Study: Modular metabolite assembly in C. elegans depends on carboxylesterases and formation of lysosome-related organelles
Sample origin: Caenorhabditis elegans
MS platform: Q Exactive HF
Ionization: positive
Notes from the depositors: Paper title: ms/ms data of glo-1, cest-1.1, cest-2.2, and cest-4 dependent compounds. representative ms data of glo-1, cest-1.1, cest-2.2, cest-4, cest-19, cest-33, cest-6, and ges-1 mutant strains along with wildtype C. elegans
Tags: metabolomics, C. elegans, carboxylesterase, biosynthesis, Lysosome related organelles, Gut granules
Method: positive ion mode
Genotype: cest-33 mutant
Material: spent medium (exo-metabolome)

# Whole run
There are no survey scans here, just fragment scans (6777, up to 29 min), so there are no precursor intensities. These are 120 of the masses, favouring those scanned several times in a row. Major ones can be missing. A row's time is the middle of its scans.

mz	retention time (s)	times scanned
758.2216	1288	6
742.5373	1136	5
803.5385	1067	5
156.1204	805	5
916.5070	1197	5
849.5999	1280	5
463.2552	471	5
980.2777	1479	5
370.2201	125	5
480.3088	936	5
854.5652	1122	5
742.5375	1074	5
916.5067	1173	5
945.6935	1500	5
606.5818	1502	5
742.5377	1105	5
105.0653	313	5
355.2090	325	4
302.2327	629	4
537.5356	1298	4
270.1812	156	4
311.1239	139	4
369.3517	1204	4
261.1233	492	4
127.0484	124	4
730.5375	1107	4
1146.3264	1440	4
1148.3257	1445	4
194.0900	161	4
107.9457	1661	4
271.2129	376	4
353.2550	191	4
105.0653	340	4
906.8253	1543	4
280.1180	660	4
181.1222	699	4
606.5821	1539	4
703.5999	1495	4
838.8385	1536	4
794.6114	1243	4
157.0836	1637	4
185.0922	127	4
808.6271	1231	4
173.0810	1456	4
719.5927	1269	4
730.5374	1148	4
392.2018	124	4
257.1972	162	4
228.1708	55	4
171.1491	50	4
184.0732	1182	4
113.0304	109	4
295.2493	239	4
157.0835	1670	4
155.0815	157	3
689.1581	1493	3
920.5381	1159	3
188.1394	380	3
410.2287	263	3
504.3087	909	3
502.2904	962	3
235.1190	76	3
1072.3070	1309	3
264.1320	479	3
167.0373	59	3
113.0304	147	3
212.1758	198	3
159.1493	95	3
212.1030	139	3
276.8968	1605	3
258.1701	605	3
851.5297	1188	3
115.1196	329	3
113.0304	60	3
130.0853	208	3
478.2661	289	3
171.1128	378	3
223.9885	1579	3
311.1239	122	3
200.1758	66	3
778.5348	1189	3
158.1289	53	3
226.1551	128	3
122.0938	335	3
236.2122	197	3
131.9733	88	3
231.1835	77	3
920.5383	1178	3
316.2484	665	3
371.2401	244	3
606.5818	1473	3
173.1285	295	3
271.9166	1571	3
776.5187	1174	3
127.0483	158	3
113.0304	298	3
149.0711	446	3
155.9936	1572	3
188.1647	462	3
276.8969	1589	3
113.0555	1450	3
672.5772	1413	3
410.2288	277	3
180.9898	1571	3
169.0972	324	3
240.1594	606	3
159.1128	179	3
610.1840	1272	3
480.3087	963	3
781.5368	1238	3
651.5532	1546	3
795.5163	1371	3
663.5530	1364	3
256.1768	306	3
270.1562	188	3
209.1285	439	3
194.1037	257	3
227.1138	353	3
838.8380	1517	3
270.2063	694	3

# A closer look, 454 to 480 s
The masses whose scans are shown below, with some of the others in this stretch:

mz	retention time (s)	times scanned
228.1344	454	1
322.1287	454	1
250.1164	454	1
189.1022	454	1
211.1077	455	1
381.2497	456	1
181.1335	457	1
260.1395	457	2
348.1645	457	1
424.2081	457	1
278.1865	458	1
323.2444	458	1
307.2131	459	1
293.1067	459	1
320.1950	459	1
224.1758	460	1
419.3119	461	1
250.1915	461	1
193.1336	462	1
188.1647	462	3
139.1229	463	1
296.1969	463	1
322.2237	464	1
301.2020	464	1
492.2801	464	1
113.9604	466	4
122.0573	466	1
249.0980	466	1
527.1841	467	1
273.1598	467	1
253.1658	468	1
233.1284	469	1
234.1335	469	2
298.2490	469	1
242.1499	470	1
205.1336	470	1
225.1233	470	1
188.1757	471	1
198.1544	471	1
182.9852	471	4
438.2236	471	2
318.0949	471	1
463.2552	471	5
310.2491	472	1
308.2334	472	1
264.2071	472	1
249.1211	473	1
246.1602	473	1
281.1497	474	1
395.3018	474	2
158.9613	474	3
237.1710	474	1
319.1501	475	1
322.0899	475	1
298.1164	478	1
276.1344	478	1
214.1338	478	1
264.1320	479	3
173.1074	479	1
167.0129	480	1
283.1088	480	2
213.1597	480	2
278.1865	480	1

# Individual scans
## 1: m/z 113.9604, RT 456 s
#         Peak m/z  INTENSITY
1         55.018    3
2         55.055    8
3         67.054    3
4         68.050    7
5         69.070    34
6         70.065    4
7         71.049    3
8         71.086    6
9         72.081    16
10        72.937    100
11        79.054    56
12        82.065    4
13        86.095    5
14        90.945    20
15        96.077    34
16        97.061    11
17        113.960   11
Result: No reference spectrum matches. No formula scored well.

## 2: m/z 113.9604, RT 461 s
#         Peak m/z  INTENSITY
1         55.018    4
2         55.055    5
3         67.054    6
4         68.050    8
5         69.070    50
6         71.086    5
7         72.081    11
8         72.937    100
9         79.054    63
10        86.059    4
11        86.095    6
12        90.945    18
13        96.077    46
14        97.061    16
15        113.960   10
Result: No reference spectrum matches. No formula scored well.

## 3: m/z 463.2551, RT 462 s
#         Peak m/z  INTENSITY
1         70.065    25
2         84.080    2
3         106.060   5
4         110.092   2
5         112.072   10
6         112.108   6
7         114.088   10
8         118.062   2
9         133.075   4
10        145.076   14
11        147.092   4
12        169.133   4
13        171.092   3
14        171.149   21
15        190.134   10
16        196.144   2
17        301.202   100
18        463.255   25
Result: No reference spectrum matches. No formula scored well. Mass differences fit C6H10O5 to 301.202. Low-mass fragments fit 70.065 C4H8N+. Commonly read as 70.065 (proline immonium), though other structures fit.

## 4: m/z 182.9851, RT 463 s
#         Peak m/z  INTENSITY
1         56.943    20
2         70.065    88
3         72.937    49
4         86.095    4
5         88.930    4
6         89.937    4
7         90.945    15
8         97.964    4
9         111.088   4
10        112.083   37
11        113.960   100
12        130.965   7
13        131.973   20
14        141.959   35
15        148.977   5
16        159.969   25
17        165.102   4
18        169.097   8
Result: Reads as inorganic or metal-containing ion.

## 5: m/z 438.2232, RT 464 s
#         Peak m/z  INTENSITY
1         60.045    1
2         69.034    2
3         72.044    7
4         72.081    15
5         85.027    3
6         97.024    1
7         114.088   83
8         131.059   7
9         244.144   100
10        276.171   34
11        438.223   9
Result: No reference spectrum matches. No formula scored well. Low-mass fragments fit 72.081 C4H10N+, 72.044 C3H6NO+.

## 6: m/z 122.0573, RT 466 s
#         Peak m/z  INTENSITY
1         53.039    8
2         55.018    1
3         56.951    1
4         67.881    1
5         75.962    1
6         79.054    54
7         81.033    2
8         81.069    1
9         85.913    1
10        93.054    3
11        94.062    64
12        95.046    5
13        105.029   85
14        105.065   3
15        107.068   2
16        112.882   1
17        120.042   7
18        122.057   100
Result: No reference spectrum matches. No formula scored well. Mass differences fit CO to 94.062.

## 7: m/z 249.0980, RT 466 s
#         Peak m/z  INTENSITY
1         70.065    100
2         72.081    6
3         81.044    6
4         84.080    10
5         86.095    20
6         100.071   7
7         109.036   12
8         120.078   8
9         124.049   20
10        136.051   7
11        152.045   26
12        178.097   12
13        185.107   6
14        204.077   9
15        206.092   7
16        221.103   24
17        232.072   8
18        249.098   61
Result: The ion is C11H13N4O3+.
Annotated peaks: m/z 70.065 C4H8N+; m/z 81.044 C4H5N2+; m/z 84.080 C5H10N+; m/z 136.051 C6H6N3O+; m/z 152.045 C6H6N3O2+ loss of C5H7NO; m/z 178.097 C9H12N3O+ loss of C2HNO2; m/z 204.077 C10H10N3O2+ loss of CH3NO; m/z 206.092 C10H12N3O2+ loss of HNCO; m/z 221.103 C10H13N4O2+ loss of CO; m/z 232.072 C11H10N3O3+ loss of NH3; m/z 249.098 precursor

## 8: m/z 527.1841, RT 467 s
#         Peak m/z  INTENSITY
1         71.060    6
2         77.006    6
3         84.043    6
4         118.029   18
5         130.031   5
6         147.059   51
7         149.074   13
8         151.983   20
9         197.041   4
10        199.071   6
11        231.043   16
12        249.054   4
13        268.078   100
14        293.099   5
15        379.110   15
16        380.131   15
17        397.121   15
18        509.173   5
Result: Ion C19H35N4O9S2+, likely [M+H]+ of C19H34N4O9S2; structure open.
Annotated peaks: m/z 71.060 C3H7N2+; m/z 77.006 C2H5OS+; m/z 118.029 C7H4NO+; m/z 130.031 C5H8NOS+; m/z 147.059 C5H11N2OS+; m/z 149.074 C5H13N2OS+; m/z 151.983 C3H6NO2S2+; m/z 199.071 C8H11N2O4+; m/z 293.099 C11H21N2O3S2+; m/z 509.173 C19H33N4O8S2+ loss of H2O
Possible structures for C19H34N4O9S2 [M+H]+ (probability): CC(C)(CO)C(O)C(=O)NCCC(=O)NCCSSCC(NC(=O)CCC(N)C(=O)O)C(=O)O (in silico) 0.21; not listed 0.79

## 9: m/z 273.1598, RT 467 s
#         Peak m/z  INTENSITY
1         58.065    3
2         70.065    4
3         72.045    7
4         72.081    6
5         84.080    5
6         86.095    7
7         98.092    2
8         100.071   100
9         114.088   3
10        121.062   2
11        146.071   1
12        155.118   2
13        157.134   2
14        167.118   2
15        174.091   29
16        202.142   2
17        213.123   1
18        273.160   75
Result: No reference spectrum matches. No formula scored well. Low-mass fragments fit 72.081 C4H10N+, 72.045 C3H6NO+.

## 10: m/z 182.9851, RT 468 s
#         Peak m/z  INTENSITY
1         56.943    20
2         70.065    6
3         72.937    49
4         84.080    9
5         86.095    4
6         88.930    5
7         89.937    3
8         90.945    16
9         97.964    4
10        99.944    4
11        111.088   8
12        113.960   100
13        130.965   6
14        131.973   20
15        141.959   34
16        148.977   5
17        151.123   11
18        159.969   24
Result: Reads as inorganic or metal-containing ion.

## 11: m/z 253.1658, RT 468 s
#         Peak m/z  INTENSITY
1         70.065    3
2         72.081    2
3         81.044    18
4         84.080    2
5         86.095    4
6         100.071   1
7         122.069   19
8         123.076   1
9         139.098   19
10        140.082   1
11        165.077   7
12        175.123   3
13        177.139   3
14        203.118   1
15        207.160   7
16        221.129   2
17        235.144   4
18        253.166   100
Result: Best ion formula, uncertain: C12H21N4O2+.
Annotated peaks: m/z 70.065 C4H8N+; m/z 72.081 C4H10N+; m/z 81.044 C4H5N2+; m/z 84.080 C5H10N+; m/z 86.095 C5H12N+; m/z 139.098 C6H11N4+; m/z 140.082 C6H10N3O+; m/z 165.077 C7H9N4O+ loss of C5H12O; m/z 175.123 C11H15N2+ loss of CH6N2O2; m/z 177.139 C11H17N2+ loss of CH4N2O2; m/z 207.160 C11H19N4+ loss of CH2O2; m/z 253.166 precursor

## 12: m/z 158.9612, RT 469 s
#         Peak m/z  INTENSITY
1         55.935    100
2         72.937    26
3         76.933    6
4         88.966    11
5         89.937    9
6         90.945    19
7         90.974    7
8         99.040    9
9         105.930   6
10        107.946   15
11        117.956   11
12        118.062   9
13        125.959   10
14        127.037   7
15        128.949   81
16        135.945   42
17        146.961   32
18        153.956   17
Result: Reads as inorganic or metal-containing ion.

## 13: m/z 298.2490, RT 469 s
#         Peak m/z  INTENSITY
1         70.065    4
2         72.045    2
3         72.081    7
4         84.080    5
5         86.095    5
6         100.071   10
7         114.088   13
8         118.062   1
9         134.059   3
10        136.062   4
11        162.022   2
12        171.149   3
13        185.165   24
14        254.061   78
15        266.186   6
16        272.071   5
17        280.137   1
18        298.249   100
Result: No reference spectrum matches. No formula scored well. Low-mass fragments fit 72.081 C4H10N+, 70.065 C4H8N+.

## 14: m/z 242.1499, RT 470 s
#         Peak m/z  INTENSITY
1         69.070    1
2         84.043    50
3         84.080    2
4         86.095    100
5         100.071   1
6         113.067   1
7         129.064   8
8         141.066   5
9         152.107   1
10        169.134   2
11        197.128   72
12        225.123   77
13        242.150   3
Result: The ion is C11H20N3O3+. This ion alone may not settle the call.
Annotated peaks: m/z 84.043 C4H6NO+; m/z 86.095 C5H12N+; m/z 141.066 C6H9N2O2+; m/z 197.128 C10H17N2O2+ loss of CH3NO; m/z 225.123 C11H17N2O3+ loss of NH3; m/z 242.150 precursor

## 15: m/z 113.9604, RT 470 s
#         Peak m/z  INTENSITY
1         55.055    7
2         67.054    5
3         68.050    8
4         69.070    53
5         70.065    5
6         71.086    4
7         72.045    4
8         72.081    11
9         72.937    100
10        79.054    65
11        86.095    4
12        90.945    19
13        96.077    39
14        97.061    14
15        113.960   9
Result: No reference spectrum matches. No formula scored well.

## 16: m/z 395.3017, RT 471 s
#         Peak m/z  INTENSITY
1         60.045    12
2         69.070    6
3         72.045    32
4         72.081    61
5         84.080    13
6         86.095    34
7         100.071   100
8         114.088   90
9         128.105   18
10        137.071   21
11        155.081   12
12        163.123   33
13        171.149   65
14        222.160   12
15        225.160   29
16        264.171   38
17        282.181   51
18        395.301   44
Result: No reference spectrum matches. No formula scored well. Low-mass fragments fit 72.081 C4H10N+, 72.045 C3H6NO+, 69.070 C5H9+.

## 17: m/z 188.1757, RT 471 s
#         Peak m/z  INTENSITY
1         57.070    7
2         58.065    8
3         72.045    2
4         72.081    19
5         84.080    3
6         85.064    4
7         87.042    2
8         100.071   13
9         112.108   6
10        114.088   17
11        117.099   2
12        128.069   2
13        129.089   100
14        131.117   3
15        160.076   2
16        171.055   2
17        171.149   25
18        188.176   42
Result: [M+H]+ of C9H21N3O; best candidate, uncertain: N8-Acetylspermidine, CC(=O)NCCCCNCCCN.

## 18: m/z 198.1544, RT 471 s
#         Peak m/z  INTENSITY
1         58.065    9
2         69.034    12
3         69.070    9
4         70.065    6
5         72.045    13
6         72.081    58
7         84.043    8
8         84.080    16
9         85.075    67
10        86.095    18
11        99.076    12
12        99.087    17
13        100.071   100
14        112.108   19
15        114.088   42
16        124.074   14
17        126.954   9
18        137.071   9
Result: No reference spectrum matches. No formula scored well.

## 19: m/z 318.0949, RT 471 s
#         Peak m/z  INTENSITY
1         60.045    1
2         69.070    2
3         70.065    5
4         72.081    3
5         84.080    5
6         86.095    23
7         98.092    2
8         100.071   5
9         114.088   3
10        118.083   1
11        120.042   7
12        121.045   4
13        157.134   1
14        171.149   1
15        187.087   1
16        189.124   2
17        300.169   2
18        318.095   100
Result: Ion C14H17NNaO6+, likely [M+Na]+ of C14H17NO6; structure open. This ion alone may not settle the call.
Annotated peaks: m/z 60.045 C2H6NO+; m/z 69.070 C5H9+; m/z 70.065 C4H8N+; m/z 72.081 C4H10N+; m/z 84.080 C5H10N+; m/z 86.095 C5H12N+; m/z 120.042 C5H7NNaO+; m/z 318.095 precursor

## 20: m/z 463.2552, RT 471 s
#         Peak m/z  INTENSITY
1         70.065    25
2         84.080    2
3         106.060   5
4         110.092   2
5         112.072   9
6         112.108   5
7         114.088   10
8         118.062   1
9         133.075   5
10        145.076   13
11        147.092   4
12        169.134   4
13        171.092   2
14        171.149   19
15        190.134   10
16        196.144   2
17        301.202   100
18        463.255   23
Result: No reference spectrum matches. No formula scored well. Mass differences fit C6H10O5 to 301.202. Low-mass fragments fit 133.075 C8H9N2+, 70.065 C4H8N+. Commonly read as 70.065 (proline immonium), though other structures fit.

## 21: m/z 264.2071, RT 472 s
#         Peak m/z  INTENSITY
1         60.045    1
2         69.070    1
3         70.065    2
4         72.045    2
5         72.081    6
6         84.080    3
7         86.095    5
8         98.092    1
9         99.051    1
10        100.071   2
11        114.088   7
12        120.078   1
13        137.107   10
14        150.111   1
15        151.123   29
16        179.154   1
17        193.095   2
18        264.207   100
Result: Best ion formula, uncertain: C15H26N3O+.
Annotated peaks: m/z 70.065 C4H8N+; m/z 72.045 C3H6NO+; m/z 72.081 C4H10N+; m/z 84.080 C5H10N+; m/z 86.095 C5H12N+; m/z 137.107 C8H13N2+; m/z 151.123 C9H15N2+; m/z 179.154 C11H19N2+ loss of C4H7NO; m/z 264.207 precursor

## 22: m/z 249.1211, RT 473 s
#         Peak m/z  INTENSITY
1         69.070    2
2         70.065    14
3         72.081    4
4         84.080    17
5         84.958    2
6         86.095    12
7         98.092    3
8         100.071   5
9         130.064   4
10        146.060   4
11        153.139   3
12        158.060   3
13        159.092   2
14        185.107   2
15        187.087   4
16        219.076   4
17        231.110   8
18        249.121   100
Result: Best ion formula, uncertain: C11H18N2NaO3+. This ion alone may not settle the call.
Annotated peaks: m/z 69.070 C5H9+; m/z 70.065 C4H8N+; m/z 72.081 C4H10N+; m/z 84.080 C5H10N+; m/z 86.095 C5H12N+; m/z 130.064 C9H8N+; m/z 146.060 C9H8NO+; m/z 153.139 C9H17N2+ loss of C2HNaO3; m/z 158.060 C10H8NO+; m/z 159.092 C10H11N2+; m/z 231.110 C11H16N2NaO2+ loss of H2O; m/z 249.121 precursor

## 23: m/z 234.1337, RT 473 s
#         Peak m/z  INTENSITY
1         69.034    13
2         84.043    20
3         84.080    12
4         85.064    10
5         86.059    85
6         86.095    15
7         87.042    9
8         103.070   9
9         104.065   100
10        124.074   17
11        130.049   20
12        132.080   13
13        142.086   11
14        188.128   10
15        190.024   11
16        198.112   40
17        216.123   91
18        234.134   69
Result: Ion C10H20NO5+, likely [M+H]+ of C10H19NO5; structure open. This scan alone may not settle the call.
Annotated peaks: m/z 69.034 C4H5O+; m/z 84.043 C4H6NO+; m/z 84.080 C5H10N+; m/z 85.064 C5H9O+; m/z 86.059 C4H8NO+; m/z 86.095 C5H12N+; m/z 130.049 C5H8NO3+; m/z 132.080 C9H10N+; m/z 142.086 C7H12NO2+ loss of C3H8O3; m/z 188.128 C9H18NO3+ loss of CH2O2; m/z 198.112 C10H16NO3+ loss of 2 H2O; m/z 216.123 C10H18NO4+ loss of H2O; m/z 234.134 precursor
Possible structures for C10H19NO5 [M+H]+ (probability): CC(O)C(C)(C)C(O)C(=O)NCCC(=O)O 0.16; not listed 0.84

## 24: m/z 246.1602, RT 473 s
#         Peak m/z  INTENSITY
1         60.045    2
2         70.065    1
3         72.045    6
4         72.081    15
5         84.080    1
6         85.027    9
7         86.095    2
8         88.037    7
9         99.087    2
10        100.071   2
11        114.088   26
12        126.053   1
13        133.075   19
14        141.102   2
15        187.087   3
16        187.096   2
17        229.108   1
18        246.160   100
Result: The ion is C14H20N3O+. This ion alone may not settle the call.
Annotated peaks: m/z 60.045 C2H6NO+; m/z 72.045 C3H6NO+; m/z 72.081 C4H10N+; m/z 84.080 C5H10N+; m/z 86.095 C5H12N+; m/z 133.075 C8H9N2+; m/z 141.102 C7H13N2O+; m/z 187.087 C11H11N2O+ loss of C3H9N; m/z 246.160 precursor

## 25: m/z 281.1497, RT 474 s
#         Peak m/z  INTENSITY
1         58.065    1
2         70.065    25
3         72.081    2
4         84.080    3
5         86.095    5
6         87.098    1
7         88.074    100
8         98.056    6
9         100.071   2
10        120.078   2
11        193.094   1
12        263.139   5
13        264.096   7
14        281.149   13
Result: Best ion formula, uncertain: C14H21N2O4+. This spectrum alone may not be enough to confirm it.

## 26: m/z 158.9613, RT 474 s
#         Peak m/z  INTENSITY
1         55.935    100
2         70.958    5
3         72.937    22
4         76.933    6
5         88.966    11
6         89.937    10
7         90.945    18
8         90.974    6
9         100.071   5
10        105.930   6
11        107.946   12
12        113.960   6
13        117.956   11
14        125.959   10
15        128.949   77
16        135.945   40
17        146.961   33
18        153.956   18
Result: Reads as salt cluster ion.

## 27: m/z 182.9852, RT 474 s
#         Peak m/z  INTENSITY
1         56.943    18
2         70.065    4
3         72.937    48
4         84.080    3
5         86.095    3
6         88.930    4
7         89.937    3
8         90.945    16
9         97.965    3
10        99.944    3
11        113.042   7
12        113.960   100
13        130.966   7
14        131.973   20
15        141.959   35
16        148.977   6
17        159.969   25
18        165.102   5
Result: Reads as inorganic or metal-containing ion.

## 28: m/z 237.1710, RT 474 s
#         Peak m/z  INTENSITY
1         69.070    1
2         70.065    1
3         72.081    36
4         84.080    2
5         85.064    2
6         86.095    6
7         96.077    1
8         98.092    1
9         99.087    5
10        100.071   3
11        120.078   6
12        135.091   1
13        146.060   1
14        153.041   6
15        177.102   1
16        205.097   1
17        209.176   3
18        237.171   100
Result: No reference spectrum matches. Tentative formulas, best first: C12H21N4O+ 0.13. Low-mass fragments fit 72.081 C4H10N+.

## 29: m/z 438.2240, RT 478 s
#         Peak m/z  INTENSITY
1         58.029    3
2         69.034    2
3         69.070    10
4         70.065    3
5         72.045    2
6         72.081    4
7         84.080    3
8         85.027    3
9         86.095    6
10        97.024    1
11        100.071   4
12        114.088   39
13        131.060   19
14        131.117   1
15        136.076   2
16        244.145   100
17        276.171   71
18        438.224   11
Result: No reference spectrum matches. No formula scored well. Mass differences fit C6H10O5 to 276.171. Low-mass fragments fit 131.060 C8H7N2+, 69.070 C5H9+.

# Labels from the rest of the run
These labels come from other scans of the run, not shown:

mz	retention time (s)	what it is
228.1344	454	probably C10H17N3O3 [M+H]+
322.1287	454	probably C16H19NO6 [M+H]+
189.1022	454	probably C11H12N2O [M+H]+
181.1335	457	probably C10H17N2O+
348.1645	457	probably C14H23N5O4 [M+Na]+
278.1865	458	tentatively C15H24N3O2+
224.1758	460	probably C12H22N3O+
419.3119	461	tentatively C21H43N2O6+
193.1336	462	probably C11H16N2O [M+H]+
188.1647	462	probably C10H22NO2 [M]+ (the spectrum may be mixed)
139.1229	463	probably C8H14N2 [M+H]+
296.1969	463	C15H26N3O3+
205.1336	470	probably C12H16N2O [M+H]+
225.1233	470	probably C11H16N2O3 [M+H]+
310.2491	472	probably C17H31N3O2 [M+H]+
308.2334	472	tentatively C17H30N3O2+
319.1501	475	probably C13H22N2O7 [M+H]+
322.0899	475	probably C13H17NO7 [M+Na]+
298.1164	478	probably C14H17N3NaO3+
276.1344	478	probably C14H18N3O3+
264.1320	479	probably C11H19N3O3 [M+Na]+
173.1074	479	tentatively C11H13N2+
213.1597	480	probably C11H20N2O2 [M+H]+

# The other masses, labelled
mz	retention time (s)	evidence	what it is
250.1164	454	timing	probably [M+Na]+ of the molecule that gives 228.1344 (C10H17N3O3)
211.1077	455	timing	probably [M+H-NH3]+ of the molecule that gives 228.1344 (C10H17N3O3)
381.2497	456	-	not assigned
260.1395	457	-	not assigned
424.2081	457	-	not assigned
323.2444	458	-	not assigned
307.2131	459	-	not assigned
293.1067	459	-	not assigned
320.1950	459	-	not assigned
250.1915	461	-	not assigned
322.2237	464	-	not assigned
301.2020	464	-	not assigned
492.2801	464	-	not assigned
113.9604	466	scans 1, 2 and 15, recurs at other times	not assigned (perhaps background, or a peak's tail)
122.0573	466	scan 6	not assigned
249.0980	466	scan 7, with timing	C11H13N4O3+, though it may just be [M+2Na-H]+ of the molecule that gives 205.1336 (C12H16N2O)
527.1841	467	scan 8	probably C19H34N4O9S2 [M+H]+
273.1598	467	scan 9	not assigned
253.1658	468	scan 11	tentatively C12H21N4O2+
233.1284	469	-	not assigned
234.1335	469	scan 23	probably C10H19NO5 [M+H]+
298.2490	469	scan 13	not assigned
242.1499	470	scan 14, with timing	probably [M+NH4]+ of the molecule that gives 225.1233 (C11H16N2O3)
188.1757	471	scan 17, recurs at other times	tentatively N8-Acetylspermidine, C9H21N3O [M+H]+ (perhaps background, or a peak's tail)
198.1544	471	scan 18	not assigned
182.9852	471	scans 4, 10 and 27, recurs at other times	probably an inorganic or metal-containing ion (perhaps background, or a peak's tail)
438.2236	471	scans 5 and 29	not assigned
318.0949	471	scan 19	probably C14H17NO6 [M+Na]+
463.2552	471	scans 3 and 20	not assigned
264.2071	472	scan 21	tentatively C15H26N3O+
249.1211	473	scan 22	tentatively C11H18N2NaO3+
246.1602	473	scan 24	probably C14H20N3O+
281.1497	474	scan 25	tentatively C14H21N2O4+
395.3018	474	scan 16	not assigned
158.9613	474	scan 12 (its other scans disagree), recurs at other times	probably an inorganic or metal-containing ion (perhaps background, or a peak's tail)
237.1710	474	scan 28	not assigned
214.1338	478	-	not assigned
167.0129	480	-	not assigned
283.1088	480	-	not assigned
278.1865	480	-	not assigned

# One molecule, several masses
- At 454 s, 3 masses probably come from one molecule, C10H17N3O3: 228.1344 [M+H]+, 250.1164 [M+Na]+ and 211.1077 [M+H-NH3]+.
- At 470 s, 2 masses probably come from one molecule, C11H16N2O3: 225.1233 [M+H]+ and 242.1499 [M+NH4]+.